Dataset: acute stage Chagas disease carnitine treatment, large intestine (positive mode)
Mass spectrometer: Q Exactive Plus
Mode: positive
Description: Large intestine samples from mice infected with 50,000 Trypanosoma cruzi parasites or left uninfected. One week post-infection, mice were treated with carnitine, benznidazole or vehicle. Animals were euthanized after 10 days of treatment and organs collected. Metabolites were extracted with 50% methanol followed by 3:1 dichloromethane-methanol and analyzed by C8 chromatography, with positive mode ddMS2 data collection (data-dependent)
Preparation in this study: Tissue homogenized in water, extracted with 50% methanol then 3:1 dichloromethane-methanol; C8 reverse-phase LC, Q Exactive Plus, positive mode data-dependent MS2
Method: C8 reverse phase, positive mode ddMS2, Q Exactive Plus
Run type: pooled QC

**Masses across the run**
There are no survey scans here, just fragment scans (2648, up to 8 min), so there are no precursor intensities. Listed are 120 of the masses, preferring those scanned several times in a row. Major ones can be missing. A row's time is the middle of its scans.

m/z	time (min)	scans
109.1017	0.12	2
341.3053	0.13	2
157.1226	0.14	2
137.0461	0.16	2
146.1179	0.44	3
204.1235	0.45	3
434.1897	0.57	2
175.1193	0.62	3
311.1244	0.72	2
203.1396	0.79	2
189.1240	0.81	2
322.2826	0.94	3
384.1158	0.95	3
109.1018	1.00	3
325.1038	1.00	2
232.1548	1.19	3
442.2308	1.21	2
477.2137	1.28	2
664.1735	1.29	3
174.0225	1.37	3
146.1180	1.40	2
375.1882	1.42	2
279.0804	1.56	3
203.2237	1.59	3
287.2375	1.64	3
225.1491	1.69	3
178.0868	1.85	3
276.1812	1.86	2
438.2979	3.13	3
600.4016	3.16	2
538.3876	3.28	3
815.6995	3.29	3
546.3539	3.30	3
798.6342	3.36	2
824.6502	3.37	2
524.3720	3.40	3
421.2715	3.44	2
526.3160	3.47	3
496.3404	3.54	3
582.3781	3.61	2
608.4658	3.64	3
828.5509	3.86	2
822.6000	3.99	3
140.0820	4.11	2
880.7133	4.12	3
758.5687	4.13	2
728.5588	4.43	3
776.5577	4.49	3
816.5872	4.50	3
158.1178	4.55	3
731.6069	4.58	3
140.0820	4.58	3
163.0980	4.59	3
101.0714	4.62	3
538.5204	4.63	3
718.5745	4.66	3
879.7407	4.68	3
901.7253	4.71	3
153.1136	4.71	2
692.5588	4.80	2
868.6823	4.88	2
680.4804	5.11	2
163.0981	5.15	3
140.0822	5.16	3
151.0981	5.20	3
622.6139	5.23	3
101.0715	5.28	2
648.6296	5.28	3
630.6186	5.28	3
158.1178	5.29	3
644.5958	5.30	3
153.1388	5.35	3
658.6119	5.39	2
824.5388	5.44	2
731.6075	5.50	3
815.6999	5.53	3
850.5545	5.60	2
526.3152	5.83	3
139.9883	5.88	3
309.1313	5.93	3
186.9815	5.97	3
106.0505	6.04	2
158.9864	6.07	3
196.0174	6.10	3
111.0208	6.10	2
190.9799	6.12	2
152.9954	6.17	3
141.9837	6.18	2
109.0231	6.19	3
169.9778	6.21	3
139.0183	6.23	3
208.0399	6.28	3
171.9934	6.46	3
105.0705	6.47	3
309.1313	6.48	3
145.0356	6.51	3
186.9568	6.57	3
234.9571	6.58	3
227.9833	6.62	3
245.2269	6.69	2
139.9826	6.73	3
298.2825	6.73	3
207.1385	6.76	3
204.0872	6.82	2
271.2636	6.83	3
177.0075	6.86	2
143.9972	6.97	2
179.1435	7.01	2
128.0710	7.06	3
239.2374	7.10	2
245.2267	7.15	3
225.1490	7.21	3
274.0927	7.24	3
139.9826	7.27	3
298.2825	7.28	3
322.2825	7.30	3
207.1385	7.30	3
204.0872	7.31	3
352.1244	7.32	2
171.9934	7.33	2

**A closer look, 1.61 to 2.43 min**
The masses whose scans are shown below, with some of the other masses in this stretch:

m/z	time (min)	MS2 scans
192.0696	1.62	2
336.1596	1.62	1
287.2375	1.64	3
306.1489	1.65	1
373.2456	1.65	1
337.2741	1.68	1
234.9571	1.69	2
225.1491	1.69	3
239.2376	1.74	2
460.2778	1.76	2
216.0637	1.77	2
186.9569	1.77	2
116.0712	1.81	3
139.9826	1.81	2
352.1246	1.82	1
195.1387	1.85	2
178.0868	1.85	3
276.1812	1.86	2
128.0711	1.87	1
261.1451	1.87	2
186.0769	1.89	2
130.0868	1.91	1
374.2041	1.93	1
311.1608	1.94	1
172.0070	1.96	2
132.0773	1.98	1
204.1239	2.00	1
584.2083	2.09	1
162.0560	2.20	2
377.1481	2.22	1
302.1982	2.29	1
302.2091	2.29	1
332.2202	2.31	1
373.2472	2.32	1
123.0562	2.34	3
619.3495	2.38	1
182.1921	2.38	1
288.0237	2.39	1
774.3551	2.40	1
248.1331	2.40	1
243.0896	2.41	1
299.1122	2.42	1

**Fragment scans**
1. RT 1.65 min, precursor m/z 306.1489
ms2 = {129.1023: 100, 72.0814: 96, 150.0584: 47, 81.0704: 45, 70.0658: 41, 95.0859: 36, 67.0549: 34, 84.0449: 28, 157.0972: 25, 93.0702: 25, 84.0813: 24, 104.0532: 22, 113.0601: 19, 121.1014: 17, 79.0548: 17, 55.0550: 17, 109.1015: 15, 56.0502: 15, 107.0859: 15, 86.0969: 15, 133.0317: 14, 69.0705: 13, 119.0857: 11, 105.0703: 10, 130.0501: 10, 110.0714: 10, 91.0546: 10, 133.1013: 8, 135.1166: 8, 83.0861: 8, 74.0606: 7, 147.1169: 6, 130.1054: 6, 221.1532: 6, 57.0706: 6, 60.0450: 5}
Ion C12H24N3O4S+, likely [M+H]+ of C12H23N3O4S; structure open. Confidence 0.96. Likely class: Carboxylic acids and derivatives.
Peak assignments:
55.0550 C4H7+
56.0502 C3H6N+
57.0706 C4H9+
60.0450 C2H6NO+
67.0549 C5H7+
69.0705 C5H9+
70.0658 C4H8N+
72.0814 C4H10N+
74.0606 C3H8NO+
79.0548 C6H7+
81.0704 C6H9+
83.0861 C6H11+
84.0449 C4H6NO+
84.0813 C5H10N+
86.0969 C5H12N+
91.0546 C7H7+
93.0702 C7H9+
95.0859 C7H11+
104.0532 C4H10NS+
105.0703 C8H9+
107.0859 C8H11+
109.1015 C8H13+
110.0714 C5H8N3+
113.0601 C6H9O2+
119.0857 C9H11+
121.1014 C9H13+
129.1023 C6H13N2O+
130.0501 C5H8NO3+
133.0317 C5H9O2S+
133.1013 C10H13+
135.1166 C10H15+
147.1169 C11H15+
150.0584 C5H12NO2S+
157.0972 C7H13N2O2+
Possible structures for C12H23N3O4S [M+H]+ (probability):
Gly-Val-Met, CSCCC(NC(=O)C(NC(=O)CN)C(C)C)C(=O)O, p=0.18
none of these, p=0.82

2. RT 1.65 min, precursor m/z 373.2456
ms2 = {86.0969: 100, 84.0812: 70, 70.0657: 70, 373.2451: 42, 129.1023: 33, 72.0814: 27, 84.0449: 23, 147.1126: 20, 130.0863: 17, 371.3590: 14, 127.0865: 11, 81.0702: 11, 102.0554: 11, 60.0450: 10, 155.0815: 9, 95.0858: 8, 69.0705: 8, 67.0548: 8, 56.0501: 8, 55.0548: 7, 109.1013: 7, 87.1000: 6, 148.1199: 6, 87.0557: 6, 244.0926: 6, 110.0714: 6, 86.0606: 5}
Ion C17H33N4O5+, likely [M+H]+ of C17H32N4O5; structure open. Confidence 0.91. Likely class: Polypeptides.
Peak assignments:
55.0548 C4H7+
56.0501 C3H6N+
60.0450 C2H6NO+
67.0548 C5H7+
69.0705 C5H9+
70.0657 C4H8N+
72.0814 C4H10N+
81.0702 C6H9+
84.0449 C4H6NO+
84.0812 C5H10N+
86.0606 C4H8NO+
86.0969 C5H12N+
87.0557 C3H7N2O+
95.0858 C7H11+
102.0554 C4H8NO2+
109.1013 C8H13+
110.0714 C5H8N3+
127.0865 C6H11N2O+
129.1023 C6H13N2O+
130.0863 C6H12NO2+
147.1126 C6H15N2O2+
155.0815 C7H11N2O2+
244.0926 C9H14N3O5+
373.2451 precursor

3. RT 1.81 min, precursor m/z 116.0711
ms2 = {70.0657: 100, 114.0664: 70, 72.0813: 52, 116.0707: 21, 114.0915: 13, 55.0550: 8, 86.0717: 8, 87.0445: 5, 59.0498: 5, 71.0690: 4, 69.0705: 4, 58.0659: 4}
Ion C5H10NO2+, likely [M+H]+ of C5H9NO2; structure open. Confidence 0.95. Likely class: Carboxylic acids and derivatives.
Peak assignments:
55.0550 C4H7+ (CH3NO2 lost)
58.0659 C3H8N+ (C2H2O2 lost)
59.0498 C3H7O+ (C2H3NO lost)
70.0657 C4H8N+ (CH2O2 lost)
72.0813 C4H10N+ (CO2 lost)
87.0445 C4H7O2+ (CH3N lost)
116.0707 precursor
Possible structures for C5H9NO2 [M+H]+ (probability):
Proline, O=C(O)C1CCCN1, p=0.17
2-imino-3-methylbutanoic acid, CC(C)C(=N)C(=O)O, p=0.04
2-(prop-1-enylamino)acetic acid, CC=CNCC(=O)O, p=0.03
none of these, p=0.76

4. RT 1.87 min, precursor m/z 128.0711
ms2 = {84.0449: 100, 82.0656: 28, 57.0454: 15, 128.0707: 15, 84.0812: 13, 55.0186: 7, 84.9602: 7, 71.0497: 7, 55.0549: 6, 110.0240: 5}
The ion is C6H10NO2+. Confidence 1.00.
Peak assignments:
55.0186 C3H3O+ (C3H7NO lost)
55.0549 C4H7+ (C2H3NO2 lost)
71.0497 C4H7O+ (C2H3NO lost)
82.0656 C5H8N+ (CH2O2 lost)
84.0449 C4H6NO+ (C2H4O lost)
84.0812 C5H10N+ (CO2 lost)
128.0707 precursor

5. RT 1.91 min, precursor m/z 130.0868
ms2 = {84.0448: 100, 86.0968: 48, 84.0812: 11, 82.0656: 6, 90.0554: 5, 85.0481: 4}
The ion is C6H12NO2+. Confidence 0.99.
Peak assignments:
82.0656 C5H8N+ (CH4O2 lost)
84.0448 C4H6NO+ (C2H6O lost)
84.0812 C5H10N+ (CH2O2 lost)
86.0968 C5H12N+ (CO2 lost)
90.0554 C3H8NO2+ (C3H4 lost)

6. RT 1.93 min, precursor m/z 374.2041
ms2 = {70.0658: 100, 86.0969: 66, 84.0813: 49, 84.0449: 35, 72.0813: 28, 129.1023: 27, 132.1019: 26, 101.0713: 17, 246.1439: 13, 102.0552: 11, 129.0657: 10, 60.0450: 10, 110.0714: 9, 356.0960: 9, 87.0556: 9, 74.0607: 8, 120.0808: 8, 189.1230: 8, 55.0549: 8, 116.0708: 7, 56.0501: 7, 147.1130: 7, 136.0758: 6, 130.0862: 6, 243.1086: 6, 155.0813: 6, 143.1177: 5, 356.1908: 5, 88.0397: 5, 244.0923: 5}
Formula candidates: C15H28N5O6+, score 0.31. Fragments with one fitting formula: 147.1130 C6H15N2O2+, 129.0657 C5H9N2O2+, 120.0808 C8H10N+, 116.0708 C5H10NO2+, 110.0714 C5H8N3+, 102.0552 C4H8NO2+, 101.0713 C4H9N2O+, 88.0397 C3H6NO2+, 87.0556 C3H7N2O+, 86.0969 C5H12N+, 84.0813 C5H10N+, 84.0449 C4H6NO+, 74.0607 C3H8NO+, 72.0813 C4H10N+, 70.0658 C4H8N+, 60.0450 C2H6NO+, 56.0501 C3H6N+, 55.0549 C4H7+.

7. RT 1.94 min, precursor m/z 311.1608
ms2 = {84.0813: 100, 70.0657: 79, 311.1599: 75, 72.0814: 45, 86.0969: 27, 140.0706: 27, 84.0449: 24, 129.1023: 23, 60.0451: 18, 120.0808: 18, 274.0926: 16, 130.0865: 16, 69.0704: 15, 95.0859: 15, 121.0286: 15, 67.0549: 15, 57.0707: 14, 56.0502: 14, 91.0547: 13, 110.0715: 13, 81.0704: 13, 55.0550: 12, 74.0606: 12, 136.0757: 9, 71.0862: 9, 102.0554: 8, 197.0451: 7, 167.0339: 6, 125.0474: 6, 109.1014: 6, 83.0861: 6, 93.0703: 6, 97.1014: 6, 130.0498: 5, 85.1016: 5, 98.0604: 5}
Ion formula probably C15H23N2O5+. The call may need more than this one scan. Confidence 0.63.
Peak assignments:
55.0550 C4H7+
56.0502 C3H6N+
57.0707 C4H9+
60.0451 C2H6NO+
67.0549 C5H7+
69.0704 C5H9+
70.0657 C4H8N+
71.0862 C5H11+
72.0814 C4H10N+
74.0606 C3H8NO+
81.0704 C6H9+
83.0861 C6H11+
84.0449 C4H6NO+
84.0813 C5H10N+
85.1016 C6H13+
86.0969 C5H12N+
91.0547 C7H7+
93.0703 C7H9+
95.0859 C7H11+
97.1014 C7H13+
98.0604 C5H8NO+
102.0554 C4H8NO2+
109.1014 C8H13+
120.0808 C8H10N+
121.0286 C7H5O2+
129.1023 C6H13N2O+
130.0498 C5H8NO3+
130.0865 C6H12NO2+
136.0757 C8H10NO+
140.0706 C7H10NO2+
167.0339 C8H7O4+
197.0451 C9H9O5+
311.1599 precursor

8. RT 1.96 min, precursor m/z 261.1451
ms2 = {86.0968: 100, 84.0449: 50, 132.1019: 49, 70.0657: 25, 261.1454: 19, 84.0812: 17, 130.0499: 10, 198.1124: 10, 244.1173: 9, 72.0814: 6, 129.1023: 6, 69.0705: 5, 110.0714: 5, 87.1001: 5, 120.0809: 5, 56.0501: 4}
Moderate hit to gamma-Glutamylleucine, CC(C)CC(NC(=O)CCC(N)C(=O)O)C(=O)O; C11H20N2O5 as [M+H]+. The formula is firmer than the structure. Compound class: Organic acids and derivatives > Carboxylic acids and derivatives.
Peak assignments:
56.0501 C3H6N+
84.0449 C4H6NO+
86.0968 C5H12N+
130.0499 C5H8NO3+
132.1019 C6H14NO2+
198.1124 C10H16NO3+ (CH5NO2 lost)
261.1454 precursor

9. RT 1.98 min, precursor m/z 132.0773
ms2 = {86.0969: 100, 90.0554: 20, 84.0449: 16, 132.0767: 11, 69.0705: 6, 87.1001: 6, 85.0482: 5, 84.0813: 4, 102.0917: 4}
The ion is C4H10N3O2+. Much of the strong signal is not assigned to this ion.

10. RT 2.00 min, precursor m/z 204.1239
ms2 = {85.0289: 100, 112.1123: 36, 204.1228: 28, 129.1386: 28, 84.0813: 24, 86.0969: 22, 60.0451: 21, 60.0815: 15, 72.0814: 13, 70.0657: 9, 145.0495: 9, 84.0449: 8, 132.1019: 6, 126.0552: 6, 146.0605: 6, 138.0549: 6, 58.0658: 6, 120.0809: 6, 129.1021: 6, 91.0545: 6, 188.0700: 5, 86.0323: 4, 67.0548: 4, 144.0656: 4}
The ion is C9H18NO4+. Confidence 1.00.
Peak assignments:
58.0658 C3H8N+
60.0451 C2H6NO+
60.0815 C3H10N+
67.0548 C5H7+
70.0657 C4H8N+
72.0814 C4H10N+
84.0449 C4H6NO+
84.0813 C5H10N+
85.0289 C4H5O2+
86.0969 C5H12N+
91.0545 C7H7+
112.1123 C7H14N+ (C2H4O4 lost)
120.0809 C8H10N+
126.0552 C6H8NO2+
132.1019 C6H14NO2+ (C3H4O2 lost)
138.0549 C7H8NO2+
144.0656 C6H10NO3+ (C3H8O lost)
145.0495 C6H9O4+ (C3H9N lost)
204.1228 precursor

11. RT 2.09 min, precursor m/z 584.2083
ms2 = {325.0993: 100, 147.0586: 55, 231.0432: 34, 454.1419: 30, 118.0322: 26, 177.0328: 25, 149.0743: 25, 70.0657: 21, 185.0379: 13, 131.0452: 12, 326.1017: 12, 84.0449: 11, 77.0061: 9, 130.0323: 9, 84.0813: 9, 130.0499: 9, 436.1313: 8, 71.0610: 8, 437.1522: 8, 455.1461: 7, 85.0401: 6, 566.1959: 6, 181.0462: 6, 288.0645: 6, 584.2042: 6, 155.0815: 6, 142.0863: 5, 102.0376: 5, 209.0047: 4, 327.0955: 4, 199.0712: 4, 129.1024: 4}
Ion C21H38N5O10S2+, likely [M+H]+ of C21H37N5O10S2; structure open. Confidence 0.95.
Peak assignments:
70.0657 C4H8N+
71.0610 C3H7N2+
77.0061 C2H5OS+
84.0449 C4H6NO+
84.0813 C5H10N+
85.0401 C3H5N2O+
102.0376 C4H8NS+
118.0322 C4H8NOS+
129.1024 C6H13N2O+
130.0323 C5H8NOS+
130.0499 C5H8NO3+
131.0452 C4H7N2O3+
142.0863 C7H12NO2+
147.0586 C5H11N2OS+
149.0743 C5H13N2OS+
155.0815 C7H11N2O2+
177.0328 C5H9N2O3S+
185.0379 C7H9N2O2S+
199.0712 C8H11N2O4+
566.1959 C21H36N5O9S2+ (H2O lost)
584.2042 precursor
Possible structures for C21H37N5O10S2 [M+H]+ (probability):
CC(C)(CO)C(O)C(=O)NCCC(=O)NCCSSCC(NC(=O)CCC(N)C(=O)O)C(=O)NCC(=O)O (in silico), p=0.23
none of these, p=0.77

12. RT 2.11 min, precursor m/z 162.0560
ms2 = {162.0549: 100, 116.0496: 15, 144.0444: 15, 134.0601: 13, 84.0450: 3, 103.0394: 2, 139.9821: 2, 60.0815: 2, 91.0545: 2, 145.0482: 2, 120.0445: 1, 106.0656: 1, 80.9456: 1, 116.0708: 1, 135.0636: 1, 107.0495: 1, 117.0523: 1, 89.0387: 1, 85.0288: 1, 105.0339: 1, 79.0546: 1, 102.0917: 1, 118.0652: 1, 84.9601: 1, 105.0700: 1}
Ion C9H8NO2+, likely [M+H]+ of C9H7NO2; structure open. Confidence 0.91.
Peak assignments:
79.0546 C6H7+ (C3HNO2 lost)
85.0288 C4H5O2+ (C5H3N lost)
89.0387 C7H5+ (C2H3NO2 lost)
91.0545 C7H7+ (C2HNO2 lost)
105.0339 C7H5O+ (C2H3NO lost)
106.0656 C7H8N+ (C2O2 lost)
107.0495 C7H7O+ (C2HNO lost)
116.0496 C8H6N+ (CH2O2 lost)
118.0652 C8H8N+ (CO2 lost)
120.0445 C7H6NO+ (C2H2O lost)
134.0601 C8H8NO+ (CO lost)
144.0444 C9H6NO+ (H2O lost)
162.0549 precursor

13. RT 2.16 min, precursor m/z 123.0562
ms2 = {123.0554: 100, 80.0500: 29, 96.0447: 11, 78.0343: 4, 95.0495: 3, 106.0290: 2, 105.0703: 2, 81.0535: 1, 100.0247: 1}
[M+H]+ of C6H6N2O; probably Nicotinamide, NC(=O)c1cccnc1 or a near isomer. Confidence 0.84. Likely class: Pyridines and derivatives.
Peak assignments:
78.0343 C5H4N+ (CH3NO lost)
80.0500 C5H6N+ (HNCO lost)
96.0447 C5H6NO+ (HCN lost)
106.0290 C6H4NO+ (NH3 lost)
123.0554 precursor
Possible structures for C6H6N2O [M+H]+ (probability):
Nicotinamide, NC(=O)c1cccnc1, p=0.48
none of these, p=0.52

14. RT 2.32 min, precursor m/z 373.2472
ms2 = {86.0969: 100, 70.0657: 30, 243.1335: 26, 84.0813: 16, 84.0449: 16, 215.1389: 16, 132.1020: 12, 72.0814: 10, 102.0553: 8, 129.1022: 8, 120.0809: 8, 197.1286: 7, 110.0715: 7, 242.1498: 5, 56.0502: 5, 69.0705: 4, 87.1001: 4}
Tentatively Gln-Leu-Ile, CCC(C)C(NC(=O)C(CC(C)C)NC(=O)C(N)CCC(N)=O)C(=O)O or a related isomer (C17H32N4O5, [M+H]+). Confidence 0.51.
Peak assignments:
56.0502 C3H6N+
69.0705 C5H9+
70.0657 C4H8N+
72.0814 C4H10N+
84.0449 C4H6NO+
84.0813 C5H10N+
86.0969 C5H12N+
102.0553 C4H8NO2+
110.0715 C5H8N3+
120.0809 C8H10N+
129.1022 C6H13N2O+
132.1020 C6H14NO2+
197.1286 C10H17N2O2+
215.1389 C10H19N2O3+
242.1498 C11H20N3O3+
243.1335 C11H19N2O4+

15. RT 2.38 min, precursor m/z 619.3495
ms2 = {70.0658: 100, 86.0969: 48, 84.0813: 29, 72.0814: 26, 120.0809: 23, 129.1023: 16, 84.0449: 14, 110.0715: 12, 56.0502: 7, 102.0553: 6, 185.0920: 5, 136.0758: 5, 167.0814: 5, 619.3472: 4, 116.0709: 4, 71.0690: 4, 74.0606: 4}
Ion formula probably C30H47N6O8+. Confidence 0.75.
Peak assignments:
56.0502 C3H6N+
70.0658 C4H8N+
72.0814 C4H10N+
74.0606 C3H8NO+
84.0449 C4H6NO+
84.0813 C5H10N+
86.0969 C5H12N+
102.0553 C4H8NO2+
110.0715 C5H8N3+
116.0709 C5H10NO2+
120.0809 C8H10N+
129.1023 C6H13N2O+
136.0758 C8H10NO+
167.0814 C8H11N2O2+
185.0920 C8H13N2O3+
619.3472 precursor

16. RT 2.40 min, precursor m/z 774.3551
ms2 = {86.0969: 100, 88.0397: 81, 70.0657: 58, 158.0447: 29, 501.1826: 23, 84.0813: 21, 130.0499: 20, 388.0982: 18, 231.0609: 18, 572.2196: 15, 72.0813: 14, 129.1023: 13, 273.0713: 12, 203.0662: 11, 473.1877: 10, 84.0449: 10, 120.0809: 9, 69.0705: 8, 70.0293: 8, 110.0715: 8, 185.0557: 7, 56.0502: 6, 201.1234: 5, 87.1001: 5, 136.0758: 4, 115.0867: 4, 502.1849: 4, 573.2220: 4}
Ion formula probably C32H52N7O15+. This scan alone may not settle the call. Confidence 0.73.
Peak assignments:
56.0502 C3H6N+
69.0705 C5H9+
70.0293 C3H4NO+
70.0657 C4H8N+
72.0813 C4H10N+
84.0449 C4H6NO+
84.0813 C5H10N+
86.0969 C5H12N+
88.0397 C3H6NO2+
110.0715 C5H8N3+
115.0867 C5H11N2O+
120.0809 C8H10N+
129.1023 C6H13N2O+
130.0499 C5H8NO3+
136.0758 C8H10NO+
158.0447 C6H8NO4+
185.0557 C7H9N2O4+
201.1234 C9H17N2O3+
203.0662 C7H11N2O5+
231.0609 C8H11N2O6+

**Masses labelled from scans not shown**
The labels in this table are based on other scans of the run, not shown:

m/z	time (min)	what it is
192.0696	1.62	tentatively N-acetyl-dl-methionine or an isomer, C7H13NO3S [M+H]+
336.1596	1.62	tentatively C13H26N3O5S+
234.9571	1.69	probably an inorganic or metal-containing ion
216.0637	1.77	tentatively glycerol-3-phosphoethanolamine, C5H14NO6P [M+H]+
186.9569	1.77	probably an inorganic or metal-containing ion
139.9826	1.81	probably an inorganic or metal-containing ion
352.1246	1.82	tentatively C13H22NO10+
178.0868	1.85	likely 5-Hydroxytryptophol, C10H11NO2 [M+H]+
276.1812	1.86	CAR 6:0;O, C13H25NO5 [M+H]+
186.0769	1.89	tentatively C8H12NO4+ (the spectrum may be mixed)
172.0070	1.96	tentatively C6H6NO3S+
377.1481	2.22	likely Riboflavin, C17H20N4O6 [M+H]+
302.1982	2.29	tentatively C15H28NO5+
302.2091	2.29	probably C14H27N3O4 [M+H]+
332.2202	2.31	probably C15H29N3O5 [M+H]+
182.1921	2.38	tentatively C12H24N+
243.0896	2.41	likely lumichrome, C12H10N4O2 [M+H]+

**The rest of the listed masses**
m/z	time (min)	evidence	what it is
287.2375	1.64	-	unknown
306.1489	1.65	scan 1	probably C12H23N3O4S [M+H]+
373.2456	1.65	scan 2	probably C17H32N4O5 [M+H]+
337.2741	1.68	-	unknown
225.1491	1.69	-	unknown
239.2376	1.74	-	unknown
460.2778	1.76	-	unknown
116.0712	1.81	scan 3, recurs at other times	probably C5H9NO2 [M+H]+ (perhaps background, or a peak's tail)
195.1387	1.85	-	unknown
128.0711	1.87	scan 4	C6H10NO2+
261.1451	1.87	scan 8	tentatively gamma-Glutamylleucine or an isomer, C11H20N2O5 [M+H]+
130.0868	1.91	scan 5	C6H12NO2+
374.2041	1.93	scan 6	unknown
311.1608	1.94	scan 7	tentatively C15H23N2O5+
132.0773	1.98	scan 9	probably C4H10N3O2+ (the spectrum may be mixed)
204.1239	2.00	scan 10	C9H18NO4+
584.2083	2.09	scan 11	probably C21H37N5O10S2 [M+H]+
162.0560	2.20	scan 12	probably C9H7NO2 [M+H]+
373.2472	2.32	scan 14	tentatively Gln-Leu-Ile or an isomer, C17H32N4O5 [M+H]+
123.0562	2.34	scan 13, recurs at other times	likely Nicotinamide or an isomer, C6H6N2O [M+H]+ (perhaps background, or a peak's tail)
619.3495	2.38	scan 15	tentatively C30H47N6O8+
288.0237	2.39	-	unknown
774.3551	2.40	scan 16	tentatively C32H52N7O15+
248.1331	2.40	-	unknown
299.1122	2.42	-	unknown